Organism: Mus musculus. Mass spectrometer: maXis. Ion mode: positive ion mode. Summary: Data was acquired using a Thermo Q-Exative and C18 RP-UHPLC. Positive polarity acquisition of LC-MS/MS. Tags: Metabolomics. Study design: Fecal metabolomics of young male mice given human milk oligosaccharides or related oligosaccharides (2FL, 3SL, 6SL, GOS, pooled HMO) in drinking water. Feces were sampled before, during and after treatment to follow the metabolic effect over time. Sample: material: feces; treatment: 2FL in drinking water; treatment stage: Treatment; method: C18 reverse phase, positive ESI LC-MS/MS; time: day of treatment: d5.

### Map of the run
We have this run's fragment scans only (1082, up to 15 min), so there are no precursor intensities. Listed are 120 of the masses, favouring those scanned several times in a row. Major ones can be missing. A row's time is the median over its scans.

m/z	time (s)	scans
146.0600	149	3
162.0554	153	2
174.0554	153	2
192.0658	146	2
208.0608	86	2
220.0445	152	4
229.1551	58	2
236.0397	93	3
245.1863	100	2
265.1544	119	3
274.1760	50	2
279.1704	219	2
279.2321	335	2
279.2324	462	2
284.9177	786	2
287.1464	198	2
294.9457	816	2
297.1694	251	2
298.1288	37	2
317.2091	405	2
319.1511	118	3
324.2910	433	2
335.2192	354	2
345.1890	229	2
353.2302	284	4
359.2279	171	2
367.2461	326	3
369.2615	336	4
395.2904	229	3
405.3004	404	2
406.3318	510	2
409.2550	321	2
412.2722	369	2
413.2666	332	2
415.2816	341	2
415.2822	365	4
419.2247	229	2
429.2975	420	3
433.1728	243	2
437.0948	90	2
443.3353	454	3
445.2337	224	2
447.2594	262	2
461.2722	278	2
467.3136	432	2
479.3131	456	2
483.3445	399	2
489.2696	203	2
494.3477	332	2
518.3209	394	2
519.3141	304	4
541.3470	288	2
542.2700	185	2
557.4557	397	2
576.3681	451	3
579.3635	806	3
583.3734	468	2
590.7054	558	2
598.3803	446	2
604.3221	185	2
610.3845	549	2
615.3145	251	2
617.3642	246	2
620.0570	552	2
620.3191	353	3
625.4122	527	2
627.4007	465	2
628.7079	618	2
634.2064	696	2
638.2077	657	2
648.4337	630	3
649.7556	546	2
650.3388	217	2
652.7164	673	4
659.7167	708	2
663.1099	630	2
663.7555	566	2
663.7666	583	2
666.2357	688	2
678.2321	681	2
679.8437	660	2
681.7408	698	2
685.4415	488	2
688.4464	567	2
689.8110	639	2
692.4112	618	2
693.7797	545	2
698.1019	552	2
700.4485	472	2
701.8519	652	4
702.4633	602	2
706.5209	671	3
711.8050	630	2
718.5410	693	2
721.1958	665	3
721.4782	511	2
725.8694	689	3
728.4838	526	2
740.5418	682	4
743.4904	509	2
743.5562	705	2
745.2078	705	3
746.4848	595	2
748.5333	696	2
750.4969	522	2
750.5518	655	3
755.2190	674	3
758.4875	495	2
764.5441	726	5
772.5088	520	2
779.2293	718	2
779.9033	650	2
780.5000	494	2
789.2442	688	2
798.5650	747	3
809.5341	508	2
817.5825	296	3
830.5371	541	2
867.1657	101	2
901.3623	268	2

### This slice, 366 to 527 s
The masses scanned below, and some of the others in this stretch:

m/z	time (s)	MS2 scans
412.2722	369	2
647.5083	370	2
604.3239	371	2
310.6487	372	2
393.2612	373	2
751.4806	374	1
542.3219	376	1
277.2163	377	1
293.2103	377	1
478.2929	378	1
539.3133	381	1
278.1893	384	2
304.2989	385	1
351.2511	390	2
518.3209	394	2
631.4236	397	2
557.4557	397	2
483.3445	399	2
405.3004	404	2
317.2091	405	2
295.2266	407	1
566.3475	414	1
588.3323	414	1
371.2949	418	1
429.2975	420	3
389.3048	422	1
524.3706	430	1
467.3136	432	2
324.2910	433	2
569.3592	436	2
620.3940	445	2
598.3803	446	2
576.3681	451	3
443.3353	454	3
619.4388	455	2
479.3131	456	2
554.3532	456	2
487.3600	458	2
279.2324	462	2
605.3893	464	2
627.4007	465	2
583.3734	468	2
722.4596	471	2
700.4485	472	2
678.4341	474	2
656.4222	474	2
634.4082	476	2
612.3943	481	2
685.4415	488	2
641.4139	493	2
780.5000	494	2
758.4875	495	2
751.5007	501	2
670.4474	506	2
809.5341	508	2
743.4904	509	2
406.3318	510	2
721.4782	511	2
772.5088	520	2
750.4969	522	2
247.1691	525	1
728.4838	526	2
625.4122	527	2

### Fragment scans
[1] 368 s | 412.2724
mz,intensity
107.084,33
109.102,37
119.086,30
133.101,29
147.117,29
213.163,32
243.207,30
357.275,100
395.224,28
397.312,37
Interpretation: Small ions: 147.117 C11H15+, 133.101 C10H13+, 119.086 C9H11+, 109.102 C8H13+.

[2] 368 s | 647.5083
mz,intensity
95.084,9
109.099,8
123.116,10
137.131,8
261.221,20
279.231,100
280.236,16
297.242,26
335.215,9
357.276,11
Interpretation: Best ion formula, uncertain: C36H71O9+. This scan alone may not settle the call. (p = 0.76).
Assigned peaks: 95.084 C7H11+; 123.116 C9H15+; 261.221 C18H29O+; 279.231 C18H31O2+; 297.242 C18H33O3+
Possible structures for C36H70O9 [M+H]+ (probability): O=C(O)CCCCCCCC(O)C(O)CCCCCCCCOC(=O)CCCCCCCC(O)C(O)CCCCCCCCO 0.10; not listed 0.90

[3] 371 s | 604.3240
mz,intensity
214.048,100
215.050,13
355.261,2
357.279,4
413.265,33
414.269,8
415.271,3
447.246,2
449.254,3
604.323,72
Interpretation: Best ion formula, uncertain: C34H47NNaO7+. (p = 0.64).
Assigned peaks: 214.048 C10H9NNaO3+; 413.265 C24H38NaO4+ loss of C10H9NO3
Possible structures for C34H47NO7 [M+Na]+ (probability): CC(CCC(=O)O)C1CCC2C3C(O)CC4CC(OC(=O)CC5C(=O)Nc6ccccc65)CCC4(C)C3CC(O)C12C (in silico) 0.23; not listed 0.77

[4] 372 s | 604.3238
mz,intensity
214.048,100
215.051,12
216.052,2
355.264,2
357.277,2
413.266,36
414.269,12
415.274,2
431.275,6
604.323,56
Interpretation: Best ion formula, uncertain: C34H47NNaO7+. (p = 0.64).
Assigned peaks: 214.048 C10H9NNaO3+; 604.323 C34H47NNaO7+ (precursor)
Possible structures for C34H47NO7 [M+Na]+ (probability): CC(CCC(=O)O)C1CCC2C3C(O)CC4CC(OC(=O)CC5C(=O)Nc6ccccc65)CCC4(C)C3CC(O)C12C (in silico) 0.23; not listed 0.77

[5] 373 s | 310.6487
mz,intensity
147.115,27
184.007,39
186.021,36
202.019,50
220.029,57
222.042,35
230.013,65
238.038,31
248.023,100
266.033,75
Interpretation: Unassigned.

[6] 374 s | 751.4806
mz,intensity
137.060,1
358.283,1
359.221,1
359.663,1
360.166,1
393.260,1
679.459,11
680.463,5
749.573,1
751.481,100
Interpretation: Best ion formula, uncertain: C36H72NaO14+. Another ion of the same compound would help confirm this. (p = 0.77).
Assigned peaks: 137.060 C8H9O2+; 751.481 C36H72NaO14+ (precursor)

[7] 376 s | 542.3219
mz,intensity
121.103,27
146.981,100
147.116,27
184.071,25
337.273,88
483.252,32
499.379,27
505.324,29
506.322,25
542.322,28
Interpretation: Best ion formula, uncertain: C26H50NNaO7P+. This scan alone may not settle the call.

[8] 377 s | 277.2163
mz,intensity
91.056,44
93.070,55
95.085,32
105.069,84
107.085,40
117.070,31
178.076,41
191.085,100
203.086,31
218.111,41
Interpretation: Best ion formula, uncertain: C18H29O2+. Much of the strong signal is not assigned to this ion.

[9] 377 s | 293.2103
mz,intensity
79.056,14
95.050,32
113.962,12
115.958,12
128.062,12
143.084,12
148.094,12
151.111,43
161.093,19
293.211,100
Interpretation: Best ion formula, uncertain: C18H29O3+.

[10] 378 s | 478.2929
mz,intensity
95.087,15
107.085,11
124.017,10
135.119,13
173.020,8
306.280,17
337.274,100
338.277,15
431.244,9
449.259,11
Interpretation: Composition C23H45NO7P+; not identified further. (p = 0.98). Likely class: Glycerophospholipids.
Assigned peaks: 107.085 C8H11+; 173.020 C3H10O6P+; 306.280 C20H36NO+ loss of C3H9O6P; 337.274 C21H37O3+ loss of C2H8NO4P

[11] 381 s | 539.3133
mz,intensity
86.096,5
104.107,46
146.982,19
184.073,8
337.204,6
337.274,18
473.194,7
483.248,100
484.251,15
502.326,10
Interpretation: Precursor loses C4H8 to 483.248. Small ions: 104.107 C5H14NO+. Possible markers: 104.107 (choline).

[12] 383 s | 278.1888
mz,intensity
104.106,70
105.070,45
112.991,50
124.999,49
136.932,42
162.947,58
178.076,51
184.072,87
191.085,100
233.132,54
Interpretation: Precursor loses C2H7N to 233.132. Small ions: 105.070 C8H9+, 104.106 C5H14NO+. Possible markers: 104.106 (choline).

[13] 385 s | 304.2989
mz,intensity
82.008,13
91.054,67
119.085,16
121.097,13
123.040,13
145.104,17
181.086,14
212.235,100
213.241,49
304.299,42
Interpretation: Best ion formula, uncertain: C21H38N+. Much of the strong signal is not assigned to this ion.

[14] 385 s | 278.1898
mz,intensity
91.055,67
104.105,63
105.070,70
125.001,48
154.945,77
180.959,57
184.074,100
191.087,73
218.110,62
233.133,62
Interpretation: Precursor loses C2H7N to 233.133. Small ions: 105.070 C8H9+, 91.055 C7H7+. Possible markers: 91.055 (benzyl or tropylium).

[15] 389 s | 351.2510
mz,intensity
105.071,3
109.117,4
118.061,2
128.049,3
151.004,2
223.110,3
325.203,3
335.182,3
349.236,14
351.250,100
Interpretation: Best ion formula, uncertain: C19H36NaO4+. Another ion of the same compound would help confirm this.

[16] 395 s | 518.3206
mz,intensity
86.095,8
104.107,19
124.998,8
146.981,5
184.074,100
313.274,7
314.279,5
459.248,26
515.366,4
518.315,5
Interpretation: Composition C24H50NNaO7P+; not identified further. (p = 1.00). Likely class: Glycerophospholipids.
Assigned peaks: 86.095 C5H12N+; 104.107 C5H14NO+; 146.981 C2H5NaO4P+; 313.274 C19H37O3+; 459.248 C21H41NaO7P+ loss of C3H9N

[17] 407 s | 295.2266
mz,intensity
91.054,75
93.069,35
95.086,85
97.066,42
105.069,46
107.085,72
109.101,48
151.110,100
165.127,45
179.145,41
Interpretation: Composition C18H31O3+; not identified further. (p = 1.00).
Assigned peaks: 91.054 C7H7+; 93.069 C7H9+; 95.086 C7H11+; 97.066 C6H9O+ loss of C12H22O2; 105.069 C8H9+ loss of C10H22O3; 107.085 C8H11+ loss of C10H20O3; 109.101 C8H13+ loss of C10H18O3; 151.110 C10H15O+ loss of C8H16O2; 165.127 C11H17O+ loss of C7H14O2

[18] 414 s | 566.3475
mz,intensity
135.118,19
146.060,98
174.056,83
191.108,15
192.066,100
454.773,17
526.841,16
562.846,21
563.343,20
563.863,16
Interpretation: Likely formula C34H47NO6 ([M+H]+, ion C34H48NO6+). This scan alone may not settle the call. (p = 0.84).
Assigned peaks: 146.060 C9H8NO+; 174.056 C10H8NO2+; 191.108 C12H15O2+; 192.066 C10H10NO3+
Possible structures for C34H47NO6 [M+H]+ (probability): CC(CCC(=O)O)C1CCC2C3C(O)CC4CC(OC(=O)CC5C(=O)Nc6ccccc65)CCC4(C)C3CCC12C (in silico) 0.14; CC(CCC(=O)O)C1CCC2C3CC(O)C4CC(OC(=O)CC5C(=O)Nc6ccccc65)CCC4(C)C3CCC12C (in silico) 0.04; not listed 0.82

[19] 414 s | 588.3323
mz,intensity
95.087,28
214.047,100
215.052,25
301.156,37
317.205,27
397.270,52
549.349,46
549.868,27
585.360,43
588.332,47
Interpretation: Comes out with scan 18, and the two masses fit one molecule, C34H47NO6, as [M+H]+ there and [M+Na]+ here. The ion is then C34H47NNaO6+.
Assigned peaks: 214.047 C10H9NNaO3+; 588.332 C34H47NNaO6+ (precursor)

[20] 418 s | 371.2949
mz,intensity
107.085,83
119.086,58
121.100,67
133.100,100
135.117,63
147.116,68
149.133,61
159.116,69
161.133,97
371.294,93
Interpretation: Best ion formula, uncertain: C25H39O2+. (p = 0.58).
Assigned peaks: 107.085 C8H11+; 119.086 C9H11+; 133.100 C10H13+; 135.117 C10H15+; 147.116 C11H15+; 149.133 C11H17+; 159.116 C12H15+; 161.133 C12H17+; 371.294 C25H39O2+ (precursor)

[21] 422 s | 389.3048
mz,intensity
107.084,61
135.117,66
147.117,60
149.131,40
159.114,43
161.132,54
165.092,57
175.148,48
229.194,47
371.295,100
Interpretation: Composition C25H41O3+; not identified further. (p = 1.00). Likely class: Steroids and steroid derivatives.
Assigned peaks: 107.084 C8H11+; 135.117 C10H15+; 147.117 C11H15+; 161.132 C12H17+; 165.092 C10H13O2+; 175.148 C13H19+; 229.194 C17H25+ loss of C8H16O3; 371.295 C25H39O2+ loss of H2O

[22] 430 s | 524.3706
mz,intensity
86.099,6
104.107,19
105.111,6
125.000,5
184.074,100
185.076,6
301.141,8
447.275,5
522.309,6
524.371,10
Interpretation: Lipid: LPC 18:0 (C26H54NO7P, [M+H]+). The spectrum gives chain length, not branching or attachment site.
Assigned peaks: 104.107 C5H14NO+; 125.000 C2H6O4P+; 184.074 C5H15NO4P+; 301.141 C11H26O7P+; 524.371 C26H55NO7P+ (precursor)

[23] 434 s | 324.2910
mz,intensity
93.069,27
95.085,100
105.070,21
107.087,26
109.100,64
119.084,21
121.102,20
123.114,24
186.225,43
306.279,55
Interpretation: Composition C20H38NO2+; not identified further. (p = 0.98).
Assigned peaks: 93.069 C7H9+; 95.085 C7H11+; 105.070 C8H9+; 107.087 C8H11+; 109.100 C8H13+; 121.102 C9H13+; 306.279 C20H36NO+ loss of H2O

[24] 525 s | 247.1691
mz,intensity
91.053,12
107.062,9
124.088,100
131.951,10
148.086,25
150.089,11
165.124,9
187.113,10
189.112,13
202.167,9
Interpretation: Composition C16H23O2+; not identified further. (p = 0.91).
Assigned peaks: 187.113 C13H15O+ loss of C3H8O

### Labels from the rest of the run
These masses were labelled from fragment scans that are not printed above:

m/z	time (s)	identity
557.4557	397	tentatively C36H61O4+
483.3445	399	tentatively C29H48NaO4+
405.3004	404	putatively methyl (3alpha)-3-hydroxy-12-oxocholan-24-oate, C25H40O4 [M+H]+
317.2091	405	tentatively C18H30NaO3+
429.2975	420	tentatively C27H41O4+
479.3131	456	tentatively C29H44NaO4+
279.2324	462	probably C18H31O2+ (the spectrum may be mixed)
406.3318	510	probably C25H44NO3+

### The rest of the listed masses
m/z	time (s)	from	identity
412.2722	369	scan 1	unknown
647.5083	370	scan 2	tentatively C36H71O9+
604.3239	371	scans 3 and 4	tentatively C34H47NNaO7+
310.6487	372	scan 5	unknown
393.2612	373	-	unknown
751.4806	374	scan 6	tentatively C36H72NaO14+
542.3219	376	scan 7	tentatively C26H50NNaO7P+
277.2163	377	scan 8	tentatively C18H29O2+ (the spectrum may be mixed)
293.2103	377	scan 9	tentatively C18H29O3+
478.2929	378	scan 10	C23H45NO7P+
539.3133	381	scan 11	unknown
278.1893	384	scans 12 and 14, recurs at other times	unknown (perhaps background, or a peak's tail)
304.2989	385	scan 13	tentatively C21H38N+ (the spectrum may be mixed)
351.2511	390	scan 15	tentatively C19H36NaO4+
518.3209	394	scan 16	C24H50NNaO7P+
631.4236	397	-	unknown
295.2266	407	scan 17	C18H31O3+
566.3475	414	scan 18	probably C34H47NO6 [M+H]+
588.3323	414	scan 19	tentatively C34H47NNaO6+
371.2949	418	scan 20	tentatively C25H39O2+
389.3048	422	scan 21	C25H41O3+
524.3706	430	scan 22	LPC 18:0, C26H54NO7P [M+H]+
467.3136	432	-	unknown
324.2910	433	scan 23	C20H38NO2+
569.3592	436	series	probably an ethoxylated polymer, in a series 44.026 Da apart in neutral mass
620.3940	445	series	probably an ethoxylated polymer, in a series 44.026 Da apart in neutral mass
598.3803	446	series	probably an ethoxylated polymer, in a series 44.026 Da apart in neutral mass
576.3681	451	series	probably an ethoxylated polymer, in a series 44.026 Da apart in neutral mass
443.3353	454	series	probably an ethoxylated polymer, in a series 44.026 Da apart in neutral mass
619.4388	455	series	probably an ethoxylated polymer, in a series 44.026 Da apart in neutral mass
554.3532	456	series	probably an ethoxylated polymer, in a series 44.026 Da apart in neutral mass
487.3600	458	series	probably an ethoxylated polymer, in a series 44.026 Da apart in neutral mass
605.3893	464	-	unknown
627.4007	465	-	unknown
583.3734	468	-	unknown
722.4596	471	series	probably an ethoxylated polymer, in a series 44.026 Da apart in neutral mass
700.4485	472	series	probably an ethoxylated polymer, in a series 44.026 Da apart in neutral mass
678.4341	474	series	probably an ethoxylated polymer, in a series 44.026 Da apart in neutral mass
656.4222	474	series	probably an ethoxylated polymer, in a series 44.026 Da apart in neutral mass
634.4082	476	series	probably an ethoxylated polymer, in a series 44.026 Da apart in neutral mass
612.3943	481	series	probably an ethoxylated polymer, in a series 44.026 Da apart in neutral mass
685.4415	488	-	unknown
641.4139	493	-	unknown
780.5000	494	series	probably an ethoxylated polymer, in a series 44.026 Da apart in neutral mass
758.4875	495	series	probably an ethoxylated polymer, in a series 44.026 Da apart in neutral mass
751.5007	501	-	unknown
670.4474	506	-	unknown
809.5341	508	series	probably an ethoxylated polymer, in a series 44.026 Da apart in neutral mass
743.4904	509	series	probably an ethoxylated polymer, in a series 44.026 Da apart in neutral mass
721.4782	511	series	probably an ethoxylated polymer, in a series 44.026 Da apart in neutral mass
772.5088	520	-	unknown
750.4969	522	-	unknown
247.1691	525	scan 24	C16H23O2+
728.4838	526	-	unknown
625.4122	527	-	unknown